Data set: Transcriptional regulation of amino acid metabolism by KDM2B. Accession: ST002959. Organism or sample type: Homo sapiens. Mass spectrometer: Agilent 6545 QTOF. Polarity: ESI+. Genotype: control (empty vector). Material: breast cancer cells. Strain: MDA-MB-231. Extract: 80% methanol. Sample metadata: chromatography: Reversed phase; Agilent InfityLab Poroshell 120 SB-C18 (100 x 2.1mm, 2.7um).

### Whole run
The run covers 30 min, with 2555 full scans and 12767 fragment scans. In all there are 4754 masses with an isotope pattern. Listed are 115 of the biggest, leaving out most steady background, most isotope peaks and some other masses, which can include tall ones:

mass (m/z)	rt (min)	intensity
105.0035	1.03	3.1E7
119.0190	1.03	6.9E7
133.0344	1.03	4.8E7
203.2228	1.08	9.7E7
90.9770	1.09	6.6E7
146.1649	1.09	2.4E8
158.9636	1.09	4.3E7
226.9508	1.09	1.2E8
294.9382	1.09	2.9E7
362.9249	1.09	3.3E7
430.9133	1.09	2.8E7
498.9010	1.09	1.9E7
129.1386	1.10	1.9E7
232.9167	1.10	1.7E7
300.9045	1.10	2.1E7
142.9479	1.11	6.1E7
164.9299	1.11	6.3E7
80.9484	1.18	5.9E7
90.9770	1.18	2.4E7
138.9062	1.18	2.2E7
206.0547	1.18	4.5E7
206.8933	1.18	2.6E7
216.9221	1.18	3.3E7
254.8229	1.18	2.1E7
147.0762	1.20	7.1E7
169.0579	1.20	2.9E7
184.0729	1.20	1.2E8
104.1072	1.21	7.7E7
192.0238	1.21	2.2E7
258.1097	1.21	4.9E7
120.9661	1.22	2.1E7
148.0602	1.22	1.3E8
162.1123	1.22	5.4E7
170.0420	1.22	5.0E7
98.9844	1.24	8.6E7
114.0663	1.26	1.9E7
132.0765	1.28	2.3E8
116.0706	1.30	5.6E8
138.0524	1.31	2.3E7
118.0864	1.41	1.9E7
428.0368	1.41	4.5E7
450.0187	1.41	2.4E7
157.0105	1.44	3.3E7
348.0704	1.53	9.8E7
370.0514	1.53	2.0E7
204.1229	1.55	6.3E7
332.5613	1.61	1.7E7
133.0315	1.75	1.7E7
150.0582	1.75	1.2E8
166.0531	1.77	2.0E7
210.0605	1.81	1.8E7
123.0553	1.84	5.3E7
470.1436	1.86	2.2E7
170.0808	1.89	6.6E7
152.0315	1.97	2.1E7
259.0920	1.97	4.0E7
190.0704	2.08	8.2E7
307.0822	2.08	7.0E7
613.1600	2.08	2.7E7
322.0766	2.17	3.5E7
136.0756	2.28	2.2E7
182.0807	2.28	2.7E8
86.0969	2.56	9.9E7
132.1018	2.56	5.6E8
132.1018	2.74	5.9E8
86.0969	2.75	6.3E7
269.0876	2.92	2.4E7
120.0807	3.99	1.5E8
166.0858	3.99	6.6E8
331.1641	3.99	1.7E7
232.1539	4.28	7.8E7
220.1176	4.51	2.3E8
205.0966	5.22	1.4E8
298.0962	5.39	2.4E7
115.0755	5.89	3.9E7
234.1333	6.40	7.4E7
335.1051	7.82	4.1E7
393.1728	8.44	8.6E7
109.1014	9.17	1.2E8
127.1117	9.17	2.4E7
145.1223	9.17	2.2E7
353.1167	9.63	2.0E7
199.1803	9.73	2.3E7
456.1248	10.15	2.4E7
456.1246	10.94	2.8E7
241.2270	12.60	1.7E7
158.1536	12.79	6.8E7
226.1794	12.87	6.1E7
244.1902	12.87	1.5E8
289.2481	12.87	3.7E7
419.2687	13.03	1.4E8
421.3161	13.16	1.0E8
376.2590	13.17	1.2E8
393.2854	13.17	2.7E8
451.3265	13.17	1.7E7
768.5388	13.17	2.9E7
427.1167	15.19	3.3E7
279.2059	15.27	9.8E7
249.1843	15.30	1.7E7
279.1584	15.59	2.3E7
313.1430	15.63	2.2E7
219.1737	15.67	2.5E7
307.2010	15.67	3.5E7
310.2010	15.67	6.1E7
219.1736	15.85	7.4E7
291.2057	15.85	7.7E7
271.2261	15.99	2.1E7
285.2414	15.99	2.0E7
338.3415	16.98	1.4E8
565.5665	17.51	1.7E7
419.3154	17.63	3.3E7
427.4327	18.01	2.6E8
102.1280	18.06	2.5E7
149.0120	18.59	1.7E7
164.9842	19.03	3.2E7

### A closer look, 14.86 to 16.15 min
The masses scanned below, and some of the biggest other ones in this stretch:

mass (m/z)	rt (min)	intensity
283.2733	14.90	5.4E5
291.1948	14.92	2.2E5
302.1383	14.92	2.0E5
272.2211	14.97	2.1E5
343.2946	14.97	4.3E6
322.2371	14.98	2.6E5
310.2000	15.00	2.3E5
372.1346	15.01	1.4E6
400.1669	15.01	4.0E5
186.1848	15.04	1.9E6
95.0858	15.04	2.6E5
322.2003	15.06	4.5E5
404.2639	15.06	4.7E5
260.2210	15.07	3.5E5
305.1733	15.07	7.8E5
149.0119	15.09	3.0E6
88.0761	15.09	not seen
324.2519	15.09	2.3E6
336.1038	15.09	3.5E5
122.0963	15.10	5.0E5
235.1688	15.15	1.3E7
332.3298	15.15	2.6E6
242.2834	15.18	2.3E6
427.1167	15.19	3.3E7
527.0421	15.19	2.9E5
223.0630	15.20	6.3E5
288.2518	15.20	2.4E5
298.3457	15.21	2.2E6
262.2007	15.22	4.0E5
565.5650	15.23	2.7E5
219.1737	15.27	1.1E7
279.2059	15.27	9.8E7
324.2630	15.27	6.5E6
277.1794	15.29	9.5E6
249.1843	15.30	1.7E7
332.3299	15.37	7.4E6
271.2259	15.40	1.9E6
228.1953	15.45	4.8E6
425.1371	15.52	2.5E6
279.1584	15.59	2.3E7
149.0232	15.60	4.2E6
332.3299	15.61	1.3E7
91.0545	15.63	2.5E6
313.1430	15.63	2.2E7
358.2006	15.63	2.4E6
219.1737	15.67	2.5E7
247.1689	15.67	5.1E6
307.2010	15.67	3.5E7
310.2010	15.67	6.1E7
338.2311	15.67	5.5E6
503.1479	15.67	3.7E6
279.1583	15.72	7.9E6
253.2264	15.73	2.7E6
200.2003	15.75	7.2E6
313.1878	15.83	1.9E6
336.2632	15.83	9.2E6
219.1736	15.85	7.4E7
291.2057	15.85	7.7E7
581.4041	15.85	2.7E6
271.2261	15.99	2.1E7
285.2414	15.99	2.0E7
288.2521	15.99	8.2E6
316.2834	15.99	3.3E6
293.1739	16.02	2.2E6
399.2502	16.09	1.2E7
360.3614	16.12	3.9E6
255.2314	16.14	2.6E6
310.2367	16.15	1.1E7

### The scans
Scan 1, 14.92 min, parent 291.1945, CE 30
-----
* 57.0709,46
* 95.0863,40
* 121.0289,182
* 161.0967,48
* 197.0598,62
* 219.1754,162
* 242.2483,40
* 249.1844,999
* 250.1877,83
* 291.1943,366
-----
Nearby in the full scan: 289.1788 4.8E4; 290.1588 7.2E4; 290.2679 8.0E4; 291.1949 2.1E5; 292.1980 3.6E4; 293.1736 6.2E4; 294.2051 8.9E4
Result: Best ion formula, uncertain: C18H27O3+. The call may need more than this one scan.

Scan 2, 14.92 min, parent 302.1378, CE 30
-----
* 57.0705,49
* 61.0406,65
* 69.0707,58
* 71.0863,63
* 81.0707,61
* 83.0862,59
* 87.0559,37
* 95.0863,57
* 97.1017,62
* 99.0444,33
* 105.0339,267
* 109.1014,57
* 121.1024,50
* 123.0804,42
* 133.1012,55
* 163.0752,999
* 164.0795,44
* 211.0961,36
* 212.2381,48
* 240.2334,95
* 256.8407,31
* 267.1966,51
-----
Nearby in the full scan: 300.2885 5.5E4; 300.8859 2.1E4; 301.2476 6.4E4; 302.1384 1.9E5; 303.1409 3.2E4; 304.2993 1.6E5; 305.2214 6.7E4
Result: Tentatively CC(COC(=O)c1ccccc1)OC(=O)c1ccccc1 (C17H16O4, [M+NH4]+). Confidence 0.67.
Assigned peaks: 57.0705 = C4H9+ | 69.0707 = C5H9+ | 71.0863 = C5H11+ | 81.0707 = C6H9+ | 83.0862 = C6H11+ | 95.0863 = C7H11+ | 97.1017 = C7H13+ | 105.0339 = C7H5O+ (C10H15NO3 lost) | 109.1014 = C8H13+ (C9H7NO4 lost) | 121.1024 = C9H13+ (C8H7NO4 lost) | 123.0804 = C8H11O+ (C9H9NO3 lost) | 133.1012 = C10H13+ (C7H7NO4 lost) | 163.0752 = C10H11O2+ (C7H9NO2 lost)
Structure candidates for C17H16O4 [M+NH4]+, most likely first: CC(COC(=O)c1ccccc1)OC(=O)c1ccccc1 67% | other 33%

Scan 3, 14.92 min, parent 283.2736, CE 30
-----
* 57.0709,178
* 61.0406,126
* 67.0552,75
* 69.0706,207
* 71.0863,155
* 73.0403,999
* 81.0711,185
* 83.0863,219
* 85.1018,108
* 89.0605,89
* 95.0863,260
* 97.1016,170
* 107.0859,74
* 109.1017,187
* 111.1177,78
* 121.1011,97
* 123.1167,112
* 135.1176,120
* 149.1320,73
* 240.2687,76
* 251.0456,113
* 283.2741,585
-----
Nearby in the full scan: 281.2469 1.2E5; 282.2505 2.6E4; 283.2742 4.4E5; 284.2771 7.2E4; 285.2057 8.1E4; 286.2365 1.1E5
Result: C17H35N2O+; most likely C17H34N2O as [M+H]+. No structure assigned. Confidence 0.81.
Assigned peaks: 57.0709 = C4H9+ | 67.0552 = C5H7+ | 69.0706 = C5H9+ | 71.0863 = C5H11+ | 73.0403 = C2H5N2O+ | 81.0711 = C6H9+ | 83.0863 = C6H11+ | 85.1018 = C6H13+ (C11H22N2O lost) | 95.0863 = C7H11+ (C10H24N2O lost) | 97.1016 = C7H13+ (C10H22N2O lost) | 107.0859 = C8H11+ | 109.1017 = C8H13+ (C9H22N2O lost) | 111.1177 = C8H15+ (C9H20N2O lost) | 121.1011 = C9H13+ | 123.1167 = C9H15+ (C8H20N2O lost) | 135.1176 = C10H15+ | 149.1320 = C11H17+ | 240.2687 = C16H34N+ (HNCO lost) | 283.2741 = C17H35N2O+ (precursor)
Structure candidates for C17H34N2O [M+H]+, most likely first: [(Z)-hexadec-7-enyl]urea, CCCCCCCCC=CCCCCCCNC(N)=O 46% | other 54%

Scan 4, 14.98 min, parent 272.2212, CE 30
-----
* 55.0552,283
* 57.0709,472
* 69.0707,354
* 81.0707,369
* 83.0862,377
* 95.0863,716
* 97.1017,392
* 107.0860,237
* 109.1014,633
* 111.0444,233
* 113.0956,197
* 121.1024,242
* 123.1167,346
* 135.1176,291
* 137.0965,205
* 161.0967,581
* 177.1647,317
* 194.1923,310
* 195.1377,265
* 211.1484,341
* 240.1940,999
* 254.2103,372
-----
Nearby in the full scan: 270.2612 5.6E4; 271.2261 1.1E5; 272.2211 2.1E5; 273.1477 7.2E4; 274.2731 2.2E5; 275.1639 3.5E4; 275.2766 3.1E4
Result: C15H30NO3+; most likely C15H26O3 as [M+NH4]+. No structure assigned. Confidence 0.89.
Assigned peaks: 55.0552 = C4H7+ | 57.0709 = C4H9+ | 69.0707 = C5H9+ | 81.0707 = C6H9+ (C9H21NO3 lost) | 83.0862 = C6H11+ (C9H19NO3 lost) | 95.0863 = C7H11+ (C8H19NO3 lost) | 97.1017 = C7H13+ (C8H17NO3 lost) | 107.0860 = C8H11+ | 109.1014 = C8H13+ (C7H17NO3 lost) | 111.0444 = C6H7O2+ | 113.0956 = C7H13O+ (C8H17NO2 lost) | 121.1024 = C9H13+ | 123.1167 = C9H15+ (C6H15NO3 lost) | 135.1176 = C10H15+ | 137.0965 = C9H13O+ | 177.1647 = C13H21+ | 195.1377 = C12H19O2+

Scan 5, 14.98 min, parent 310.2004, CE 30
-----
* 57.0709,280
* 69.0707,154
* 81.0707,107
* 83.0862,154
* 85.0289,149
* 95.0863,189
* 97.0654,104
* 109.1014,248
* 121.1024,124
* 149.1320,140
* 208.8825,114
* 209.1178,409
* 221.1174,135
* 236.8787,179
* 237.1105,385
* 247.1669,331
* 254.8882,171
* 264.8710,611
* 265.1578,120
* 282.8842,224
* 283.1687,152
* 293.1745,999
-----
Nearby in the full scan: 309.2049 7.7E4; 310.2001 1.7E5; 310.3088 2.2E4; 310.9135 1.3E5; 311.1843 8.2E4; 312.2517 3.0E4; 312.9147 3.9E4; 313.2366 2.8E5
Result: The ion is C17H28NO4+. A better scan would help confirm this.

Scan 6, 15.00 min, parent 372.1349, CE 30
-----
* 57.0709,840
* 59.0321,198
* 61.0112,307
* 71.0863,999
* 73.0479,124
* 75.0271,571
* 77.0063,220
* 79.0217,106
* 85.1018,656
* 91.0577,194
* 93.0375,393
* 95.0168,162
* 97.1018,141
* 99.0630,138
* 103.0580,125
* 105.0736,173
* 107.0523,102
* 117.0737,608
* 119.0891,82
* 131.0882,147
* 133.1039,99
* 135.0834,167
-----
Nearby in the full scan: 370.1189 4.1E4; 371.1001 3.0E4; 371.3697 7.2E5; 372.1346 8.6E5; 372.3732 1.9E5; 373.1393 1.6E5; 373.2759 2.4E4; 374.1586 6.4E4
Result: Small ions: 97.1018 C7H13+, 85.1018 C6H13+, 71.0863 C5H11+. The spectrum may be mixed.

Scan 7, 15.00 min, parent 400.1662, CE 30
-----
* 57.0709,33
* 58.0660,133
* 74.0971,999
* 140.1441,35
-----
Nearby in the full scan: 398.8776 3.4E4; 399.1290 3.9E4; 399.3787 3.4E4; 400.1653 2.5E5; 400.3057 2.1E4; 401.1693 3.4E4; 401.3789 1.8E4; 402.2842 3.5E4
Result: Small ions: 74.0971 C4H12N+. Formula candidates: C22H27NO4P+, score 0.32.

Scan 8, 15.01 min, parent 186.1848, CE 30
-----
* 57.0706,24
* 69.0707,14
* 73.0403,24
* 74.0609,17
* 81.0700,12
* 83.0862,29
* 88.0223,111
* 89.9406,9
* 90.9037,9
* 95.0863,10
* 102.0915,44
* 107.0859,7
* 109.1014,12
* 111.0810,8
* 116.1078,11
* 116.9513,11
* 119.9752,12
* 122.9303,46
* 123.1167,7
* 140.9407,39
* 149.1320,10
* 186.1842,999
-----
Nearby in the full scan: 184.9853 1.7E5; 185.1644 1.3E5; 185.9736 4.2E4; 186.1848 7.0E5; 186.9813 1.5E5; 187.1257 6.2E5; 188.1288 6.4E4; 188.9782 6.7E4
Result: Small ions: 116.1078 C6H14NO+, 102.0915 C5H12NO+, 83.0862 C6H11+, 57.0706 C4H9+.

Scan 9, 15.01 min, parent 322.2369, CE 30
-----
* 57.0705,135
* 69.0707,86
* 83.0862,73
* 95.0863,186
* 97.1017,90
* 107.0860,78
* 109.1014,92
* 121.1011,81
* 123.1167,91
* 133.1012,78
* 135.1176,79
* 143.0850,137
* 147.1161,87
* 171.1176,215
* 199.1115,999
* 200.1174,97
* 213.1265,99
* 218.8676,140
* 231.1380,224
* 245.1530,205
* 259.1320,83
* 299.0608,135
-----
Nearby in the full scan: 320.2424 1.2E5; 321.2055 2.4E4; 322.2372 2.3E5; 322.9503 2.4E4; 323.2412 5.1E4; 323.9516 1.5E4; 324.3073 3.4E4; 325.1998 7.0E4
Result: C19H32NO3+; most likely C19H28O3 as [M+NH4]+. No structure assigned. Much of the strong signal is not assigned to this ion.

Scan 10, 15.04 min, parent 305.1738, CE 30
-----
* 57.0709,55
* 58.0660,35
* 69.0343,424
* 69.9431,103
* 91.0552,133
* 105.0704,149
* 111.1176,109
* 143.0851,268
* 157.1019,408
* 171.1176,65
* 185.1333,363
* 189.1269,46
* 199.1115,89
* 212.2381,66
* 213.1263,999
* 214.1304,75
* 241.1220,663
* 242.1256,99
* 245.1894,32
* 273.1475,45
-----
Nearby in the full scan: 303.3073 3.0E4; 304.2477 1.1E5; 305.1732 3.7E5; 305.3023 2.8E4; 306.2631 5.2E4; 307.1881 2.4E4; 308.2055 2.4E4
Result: The ion is C18H25O4+.

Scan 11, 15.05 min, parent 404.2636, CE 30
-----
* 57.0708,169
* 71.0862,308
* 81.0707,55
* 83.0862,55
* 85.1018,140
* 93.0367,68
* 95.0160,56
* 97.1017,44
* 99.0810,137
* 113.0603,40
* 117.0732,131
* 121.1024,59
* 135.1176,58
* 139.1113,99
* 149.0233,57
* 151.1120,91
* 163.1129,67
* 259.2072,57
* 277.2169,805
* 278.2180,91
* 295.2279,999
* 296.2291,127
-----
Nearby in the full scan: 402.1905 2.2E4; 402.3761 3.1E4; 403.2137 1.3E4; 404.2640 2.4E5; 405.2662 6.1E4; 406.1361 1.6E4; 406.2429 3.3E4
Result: Best ion formula, uncertain: C20H38NO7+. The call may need more than this one scan. Confidence 0.54.
Assigned peaks: 57.0708 = C4H9+ | 71.0862 = C5H11+ | 81.0707 = C6H9+ | 83.0862 = C6H11+ | 85.1018 = C6H13+ | 97.1017 = C7H13+ | 99.0810 = C6H11O+ | 113.0603 = C6H9O2+ | 121.1024 = C9H13+ | 135.1176 = C10H15+ | 139.1113 = C9H15O+ | 149.0233 = C8H5O3+ | 151.1120 = C10H15O+ | 163.1129 = C11H15O+ | 259.2072 = C18H27O+ | 277.2169 = C18H29O2+ | 295.2279 = C18H31O3+ (C2H7NO4 lost)

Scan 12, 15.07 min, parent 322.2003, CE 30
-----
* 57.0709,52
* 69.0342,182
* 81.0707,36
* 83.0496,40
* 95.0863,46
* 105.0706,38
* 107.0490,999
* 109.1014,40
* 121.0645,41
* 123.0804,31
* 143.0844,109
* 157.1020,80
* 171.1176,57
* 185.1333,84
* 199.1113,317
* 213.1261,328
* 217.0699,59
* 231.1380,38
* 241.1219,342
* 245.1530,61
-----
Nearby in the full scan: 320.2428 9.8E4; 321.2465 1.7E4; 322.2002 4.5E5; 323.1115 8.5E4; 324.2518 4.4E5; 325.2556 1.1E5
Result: C18H28NO4+; most likely C18H24O4 as [M+NH4]+. No structure assigned. Confidence 0.86.
Assigned peaks: 57.0709 = C4H9+ | 69.0342 = C4H5O+ | 95.0863 = C7H11+ | 107.0490 = C7H7O+ | 121.0645 = C8H9O+ | 157.1020 = C12H13+ (C6H15NO4 lost) | 171.1176 = C13H15+ (C5H13NO4 lost) | 185.1333 = C14H17+ (C4H11NO4 lost)

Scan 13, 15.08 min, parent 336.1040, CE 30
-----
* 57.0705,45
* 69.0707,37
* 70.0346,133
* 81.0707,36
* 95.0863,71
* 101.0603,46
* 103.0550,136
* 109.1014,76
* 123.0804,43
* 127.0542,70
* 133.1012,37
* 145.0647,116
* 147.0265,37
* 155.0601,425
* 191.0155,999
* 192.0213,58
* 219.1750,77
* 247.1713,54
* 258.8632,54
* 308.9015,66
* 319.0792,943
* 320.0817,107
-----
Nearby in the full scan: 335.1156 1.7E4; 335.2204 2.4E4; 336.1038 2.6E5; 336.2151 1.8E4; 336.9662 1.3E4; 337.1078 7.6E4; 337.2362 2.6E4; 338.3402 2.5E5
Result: C20H18NO2S+; most likely C20H14O2S as [M+NH4]+. No structure assigned.

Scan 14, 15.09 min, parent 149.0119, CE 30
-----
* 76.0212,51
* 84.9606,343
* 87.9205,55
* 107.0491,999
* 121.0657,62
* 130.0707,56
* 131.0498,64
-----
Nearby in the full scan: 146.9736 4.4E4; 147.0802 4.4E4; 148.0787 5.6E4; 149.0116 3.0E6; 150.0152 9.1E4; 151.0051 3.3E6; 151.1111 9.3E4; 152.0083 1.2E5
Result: No annotation.

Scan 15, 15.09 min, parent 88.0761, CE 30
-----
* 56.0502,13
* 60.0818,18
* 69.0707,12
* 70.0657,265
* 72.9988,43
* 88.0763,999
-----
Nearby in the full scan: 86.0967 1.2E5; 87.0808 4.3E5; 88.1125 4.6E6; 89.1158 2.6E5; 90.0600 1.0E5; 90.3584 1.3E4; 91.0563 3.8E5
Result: The ion is C4H10NO+. Confidence 0.92.
Assigned peaks: 56.0502 = C3H6N+ (CH4O lost) | 60.0818 = C3H10N+ (CO lost) | 70.0657 = C4H8N+ (H2O lost) | 88.0763 = C4H10NO+ (precursor)
Structure candidates, most likely first: Diethanolamine, OCCNCCO as [M+H-H2O]+ 28% | 1,2-dimethylaziridin-2-ol, CN1CC1(C)O as [M+H]+ 5% | 2-(1-Aziridinyl)ethanol, OCCN1CC1 as [M+H]+ 4% | other 63%

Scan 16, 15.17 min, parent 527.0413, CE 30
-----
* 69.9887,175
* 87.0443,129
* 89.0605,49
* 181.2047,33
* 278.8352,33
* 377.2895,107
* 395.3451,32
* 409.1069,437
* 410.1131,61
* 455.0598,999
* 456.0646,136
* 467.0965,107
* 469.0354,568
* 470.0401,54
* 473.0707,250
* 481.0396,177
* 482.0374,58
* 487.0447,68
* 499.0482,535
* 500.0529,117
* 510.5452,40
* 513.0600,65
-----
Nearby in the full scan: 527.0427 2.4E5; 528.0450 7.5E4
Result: Mass differences fit CH2O2 to 481.0396. Small ions: 87.0443 C4H7O2+.

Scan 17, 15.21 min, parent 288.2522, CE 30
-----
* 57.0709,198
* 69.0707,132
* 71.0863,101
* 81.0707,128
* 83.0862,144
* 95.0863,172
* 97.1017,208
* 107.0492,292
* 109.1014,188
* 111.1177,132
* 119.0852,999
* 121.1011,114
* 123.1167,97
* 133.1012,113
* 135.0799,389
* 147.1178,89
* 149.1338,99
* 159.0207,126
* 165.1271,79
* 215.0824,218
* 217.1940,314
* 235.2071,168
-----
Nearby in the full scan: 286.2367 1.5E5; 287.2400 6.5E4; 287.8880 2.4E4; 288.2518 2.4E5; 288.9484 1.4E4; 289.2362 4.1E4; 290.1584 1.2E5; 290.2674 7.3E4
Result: Best ion formula, uncertain: C16H34NO3+. Confidence 0.77.
Assigned peaks: 57.0709 = C4H9+ | 69.0707 = C5H9+ | 71.0863 = C5H11+ | 81.0707 = C6H9+ | 83.0862 = C6H11+ | 95.0863 = C7H11+ | 97.1017 = C7H13+ (C9H21NO3 lost) | 107.0492 = C7H7O+ | 109.1014 = C8H13+ | 111.1177 = C8H15+ (C8H19NO3 lost) | 119.0852 = C9H11+ | 121.1011 = C9H13+ | 123.1167 = C9H15+ | 133.1012 = C10H13+ | 147.1178 = C11H15+ | 149.1338 = C11H17+ | 235.2071 = C16H27O+ (2 H2O + NH3 lost)

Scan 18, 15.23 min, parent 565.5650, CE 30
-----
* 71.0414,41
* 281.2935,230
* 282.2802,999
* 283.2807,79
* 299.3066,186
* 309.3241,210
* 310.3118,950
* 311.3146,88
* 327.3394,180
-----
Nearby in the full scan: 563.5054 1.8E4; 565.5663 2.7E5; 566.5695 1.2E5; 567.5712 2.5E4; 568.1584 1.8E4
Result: [M+H]+ of C36H72N2O2; probably N-[2-(hexadecanoylamino)ethyl]octadecanamide, CCCCCCCCCCCCCCCCCC(=O)NCCNC(=O)CCCCCCCCCCCCCCC or a near isomer. Confidence 0.73. Likely class: Fatty Acyls.
Assigned peaks: 282.2802 = C18H36NO+ | 299.3066 = C18H39N2O+ | 310.3118 = C20H40NO+

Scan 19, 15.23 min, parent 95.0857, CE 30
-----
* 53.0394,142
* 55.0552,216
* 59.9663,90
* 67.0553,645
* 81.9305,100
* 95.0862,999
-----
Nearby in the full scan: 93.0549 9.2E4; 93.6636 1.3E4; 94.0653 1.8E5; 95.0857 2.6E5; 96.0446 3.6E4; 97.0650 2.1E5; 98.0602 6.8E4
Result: Mass differences fit C2H4 to 67.0553, C3H6 to 53.0394.

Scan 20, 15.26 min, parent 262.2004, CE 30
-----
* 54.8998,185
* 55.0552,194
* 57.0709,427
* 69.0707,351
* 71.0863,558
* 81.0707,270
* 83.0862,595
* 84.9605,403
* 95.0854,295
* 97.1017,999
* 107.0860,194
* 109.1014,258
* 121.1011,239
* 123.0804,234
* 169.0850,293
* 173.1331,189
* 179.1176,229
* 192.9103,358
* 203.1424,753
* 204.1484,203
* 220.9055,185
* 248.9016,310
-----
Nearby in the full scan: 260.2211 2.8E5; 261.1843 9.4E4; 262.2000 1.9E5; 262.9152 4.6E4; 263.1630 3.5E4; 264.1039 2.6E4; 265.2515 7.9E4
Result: Best ion formula, uncertain: C13H28NO4+. Confidence 0.83.
Assigned peaks: 55.0552 = C4H7+ | 57.0709 = C4H9+ | 69.0707 = C5H9+ (C8H19NO4 lost) | 71.0863 = C5H11+ (C8H17NO4 lost) | 81.0707 = C6H9+ | 83.0862 = C6H11+ (C7H17NO4 lost) | 95.0854 = C7H11+ | 97.1017 = C7H13+ (C6H15NO4 lost) | 107.0860 = C8H11+ | 109.1014 = C8H13+ | 121.1011 = C9H13+ | 123.0804 = C8H11O+ | 173.1331 = C13H17+

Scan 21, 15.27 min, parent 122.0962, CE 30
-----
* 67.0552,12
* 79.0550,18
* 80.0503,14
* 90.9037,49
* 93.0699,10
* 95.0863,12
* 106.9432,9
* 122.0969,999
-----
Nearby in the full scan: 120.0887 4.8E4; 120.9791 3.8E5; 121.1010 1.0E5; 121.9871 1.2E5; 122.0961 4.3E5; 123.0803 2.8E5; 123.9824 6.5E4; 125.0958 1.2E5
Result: C8H12N+; most likely C8H11N as [M+H]+. No structure assigned. Confidence 0.85.
Assigned peaks: 67.0552 = C5H7+ (C3H5N lost) | 79.0550 = C6H7+ (C2H5N lost) | 80.0503 = C5H6N+ (C3H6 lost) | 93.0699 = C7H9+ (CH3N lost) | 95.0863 = C7H11+ (HCN lost) | 122.0969 = C8H12N+ (precursor)
Structure candidates for C8H11N [M+H]+, most likely first: 2,4,6-Trimethylpyridine, Cc1cc(C)nc(C)c1 48% | other 52%

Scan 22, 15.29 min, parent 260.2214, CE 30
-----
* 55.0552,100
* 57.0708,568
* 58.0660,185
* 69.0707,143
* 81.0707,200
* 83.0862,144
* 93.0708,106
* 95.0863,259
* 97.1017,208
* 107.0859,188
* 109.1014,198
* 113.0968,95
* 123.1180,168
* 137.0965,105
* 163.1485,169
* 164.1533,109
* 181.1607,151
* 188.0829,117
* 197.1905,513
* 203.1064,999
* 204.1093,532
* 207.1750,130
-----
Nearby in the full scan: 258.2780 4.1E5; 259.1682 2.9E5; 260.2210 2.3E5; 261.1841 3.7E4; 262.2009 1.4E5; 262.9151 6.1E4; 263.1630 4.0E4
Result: The ion is C14H30NO3+. This ion alone may not settle the call. Confidence 0.97.
Assigned peaks: 55.0552 = C4H7+ | 57.0708 = C4H9+ | 58.0660 = C3H8N+ | 69.0707 = C5H9+ (C9H21NO3 lost) | 81.0707 = C6H9+ | 83.0862 = C6H11+ (C8H19NO3 lost) | 93.0708 = C7H9+ | 95.0863 = C7H11+ | 97.1017 = C7H13+ (C7H17NO3 lost) | 107.0859 = C8H11+ | 109.1014 = C8H13+ | 113.0968 = C7H13O+ (C7H17NO2 lost) | 123.1180 = C9H15+ | 137.0965 = C9H13O+ | 163.1485 = C12H19+ | 197.1905 = C13H25O+ (CH5NO2 lost) | 207.1750 = C14H23O+ (2 H2O + NH3 lost)

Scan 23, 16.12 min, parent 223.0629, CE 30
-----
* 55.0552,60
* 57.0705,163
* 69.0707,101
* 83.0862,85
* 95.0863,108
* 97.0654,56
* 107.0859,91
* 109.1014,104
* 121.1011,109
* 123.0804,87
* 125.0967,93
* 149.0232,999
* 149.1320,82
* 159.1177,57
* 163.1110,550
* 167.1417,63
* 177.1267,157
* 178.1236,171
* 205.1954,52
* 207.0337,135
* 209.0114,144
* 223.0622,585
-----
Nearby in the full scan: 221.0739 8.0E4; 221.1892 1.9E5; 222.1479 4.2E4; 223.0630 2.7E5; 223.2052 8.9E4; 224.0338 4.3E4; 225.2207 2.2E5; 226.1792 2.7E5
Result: Small ions: 125.0967 C8H13O+, 107.0859 C8H11+, 97.0654 C6H9O+, 95.0863 C7H11+, 83.0862 C6H11+, 57.0705 C4H9+.

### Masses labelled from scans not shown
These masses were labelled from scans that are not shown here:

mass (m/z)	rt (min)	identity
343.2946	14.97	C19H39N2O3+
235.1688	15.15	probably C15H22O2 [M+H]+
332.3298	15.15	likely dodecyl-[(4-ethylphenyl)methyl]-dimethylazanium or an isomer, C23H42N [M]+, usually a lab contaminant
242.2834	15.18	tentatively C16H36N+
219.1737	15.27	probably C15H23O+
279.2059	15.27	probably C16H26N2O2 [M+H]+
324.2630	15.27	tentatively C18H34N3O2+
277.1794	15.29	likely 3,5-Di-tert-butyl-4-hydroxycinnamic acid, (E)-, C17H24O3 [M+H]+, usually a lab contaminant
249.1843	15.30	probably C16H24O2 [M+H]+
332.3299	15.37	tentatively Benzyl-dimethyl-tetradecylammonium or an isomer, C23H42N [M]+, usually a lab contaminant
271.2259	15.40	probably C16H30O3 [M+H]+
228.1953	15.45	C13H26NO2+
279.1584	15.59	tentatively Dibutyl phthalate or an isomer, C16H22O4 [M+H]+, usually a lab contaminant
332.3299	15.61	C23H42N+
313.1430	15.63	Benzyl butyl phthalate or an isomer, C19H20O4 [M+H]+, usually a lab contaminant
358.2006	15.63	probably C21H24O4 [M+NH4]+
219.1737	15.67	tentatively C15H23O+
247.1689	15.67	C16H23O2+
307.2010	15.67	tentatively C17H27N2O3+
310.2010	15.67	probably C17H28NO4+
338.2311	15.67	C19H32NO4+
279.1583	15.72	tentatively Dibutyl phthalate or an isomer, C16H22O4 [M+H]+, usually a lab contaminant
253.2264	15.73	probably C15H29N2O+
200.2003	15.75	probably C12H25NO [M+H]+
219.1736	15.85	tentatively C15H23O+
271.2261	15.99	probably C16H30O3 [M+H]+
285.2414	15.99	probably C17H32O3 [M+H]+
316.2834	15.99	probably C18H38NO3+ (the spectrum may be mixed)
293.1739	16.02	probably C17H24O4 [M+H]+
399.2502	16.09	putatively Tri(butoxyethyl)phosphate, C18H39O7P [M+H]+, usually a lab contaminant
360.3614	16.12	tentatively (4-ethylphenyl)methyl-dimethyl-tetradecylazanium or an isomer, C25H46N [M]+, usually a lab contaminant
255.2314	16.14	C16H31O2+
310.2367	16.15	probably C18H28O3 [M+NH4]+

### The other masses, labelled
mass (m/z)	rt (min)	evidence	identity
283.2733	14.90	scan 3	probably C17H34N2O [M+H]+
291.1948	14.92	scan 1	tentatively C18H27O3+
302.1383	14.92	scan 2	tentatively CC(COC(=O)c1ccccc1)OC(=O)c1ccccc1, C17H16O4 [M+NH4]+, usually a lab contaminant
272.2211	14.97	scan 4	probably C15H26O3 [M+NH4]+
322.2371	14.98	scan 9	probably C19H28O3 [M+NH4]+ (the spectrum may be mixed)
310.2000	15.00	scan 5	probably C17H28NO4+
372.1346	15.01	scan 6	unassigned
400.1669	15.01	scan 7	unassigned
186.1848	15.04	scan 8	unassigned
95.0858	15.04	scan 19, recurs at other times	unassigned (perhaps background, or a peak's tail)
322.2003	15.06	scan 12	probably C18H24O4 [M+NH4]+
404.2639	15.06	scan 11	tentatively C20H38NO7+
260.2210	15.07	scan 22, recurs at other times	probably C14H30NO3+ (perhaps background, or a peak's tail)
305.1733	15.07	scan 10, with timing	probably [M+H]+ of the molecule that gives 322.2003 (C18H24O4)
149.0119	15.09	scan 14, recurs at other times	unassigned (perhaps background, or a peak's tail)
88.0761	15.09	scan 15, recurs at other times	C4H10NO+ (not in the survey scan, so doubtful) (perhaps background, or a peak's tail)
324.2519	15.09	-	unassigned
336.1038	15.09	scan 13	probably C20H14O2S [M+NH4]+
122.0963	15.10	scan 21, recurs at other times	probably C8H11N [M+H]+ (perhaps background, or a peak's tail)
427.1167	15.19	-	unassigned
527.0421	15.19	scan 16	unassigned
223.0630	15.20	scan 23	unassigned
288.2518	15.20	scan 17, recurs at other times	tentatively C16H34NO3+ (perhaps background, or a peak's tail)
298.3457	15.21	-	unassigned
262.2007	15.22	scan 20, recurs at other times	tentatively C13H28NO4+ (perhaps background, or a peak's tail)
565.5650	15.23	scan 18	likely N-[2-(hexadecanoylamino)ethyl]octadecanamide or an isomer, C36H72N2O2 [M+H]+, usually a lab contaminant
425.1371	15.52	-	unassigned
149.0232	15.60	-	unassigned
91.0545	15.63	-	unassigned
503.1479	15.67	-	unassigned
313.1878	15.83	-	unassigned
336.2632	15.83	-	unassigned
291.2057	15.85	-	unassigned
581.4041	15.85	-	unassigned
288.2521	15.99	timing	probably [M+NH4]+ of the molecule that gives 271.2261 (C16H30O3)

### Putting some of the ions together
- At 15.06 min, 2 masses probably come from one molecule, C18H24O4: 322.2003 [M+NH4]+ and 305.1733 [M+H]+.
- At 15.99 min, 2 masses probably come from one molecule, C16H30O3: 271.2261 [M+H]+ and 288.2521 [M+NH4]+.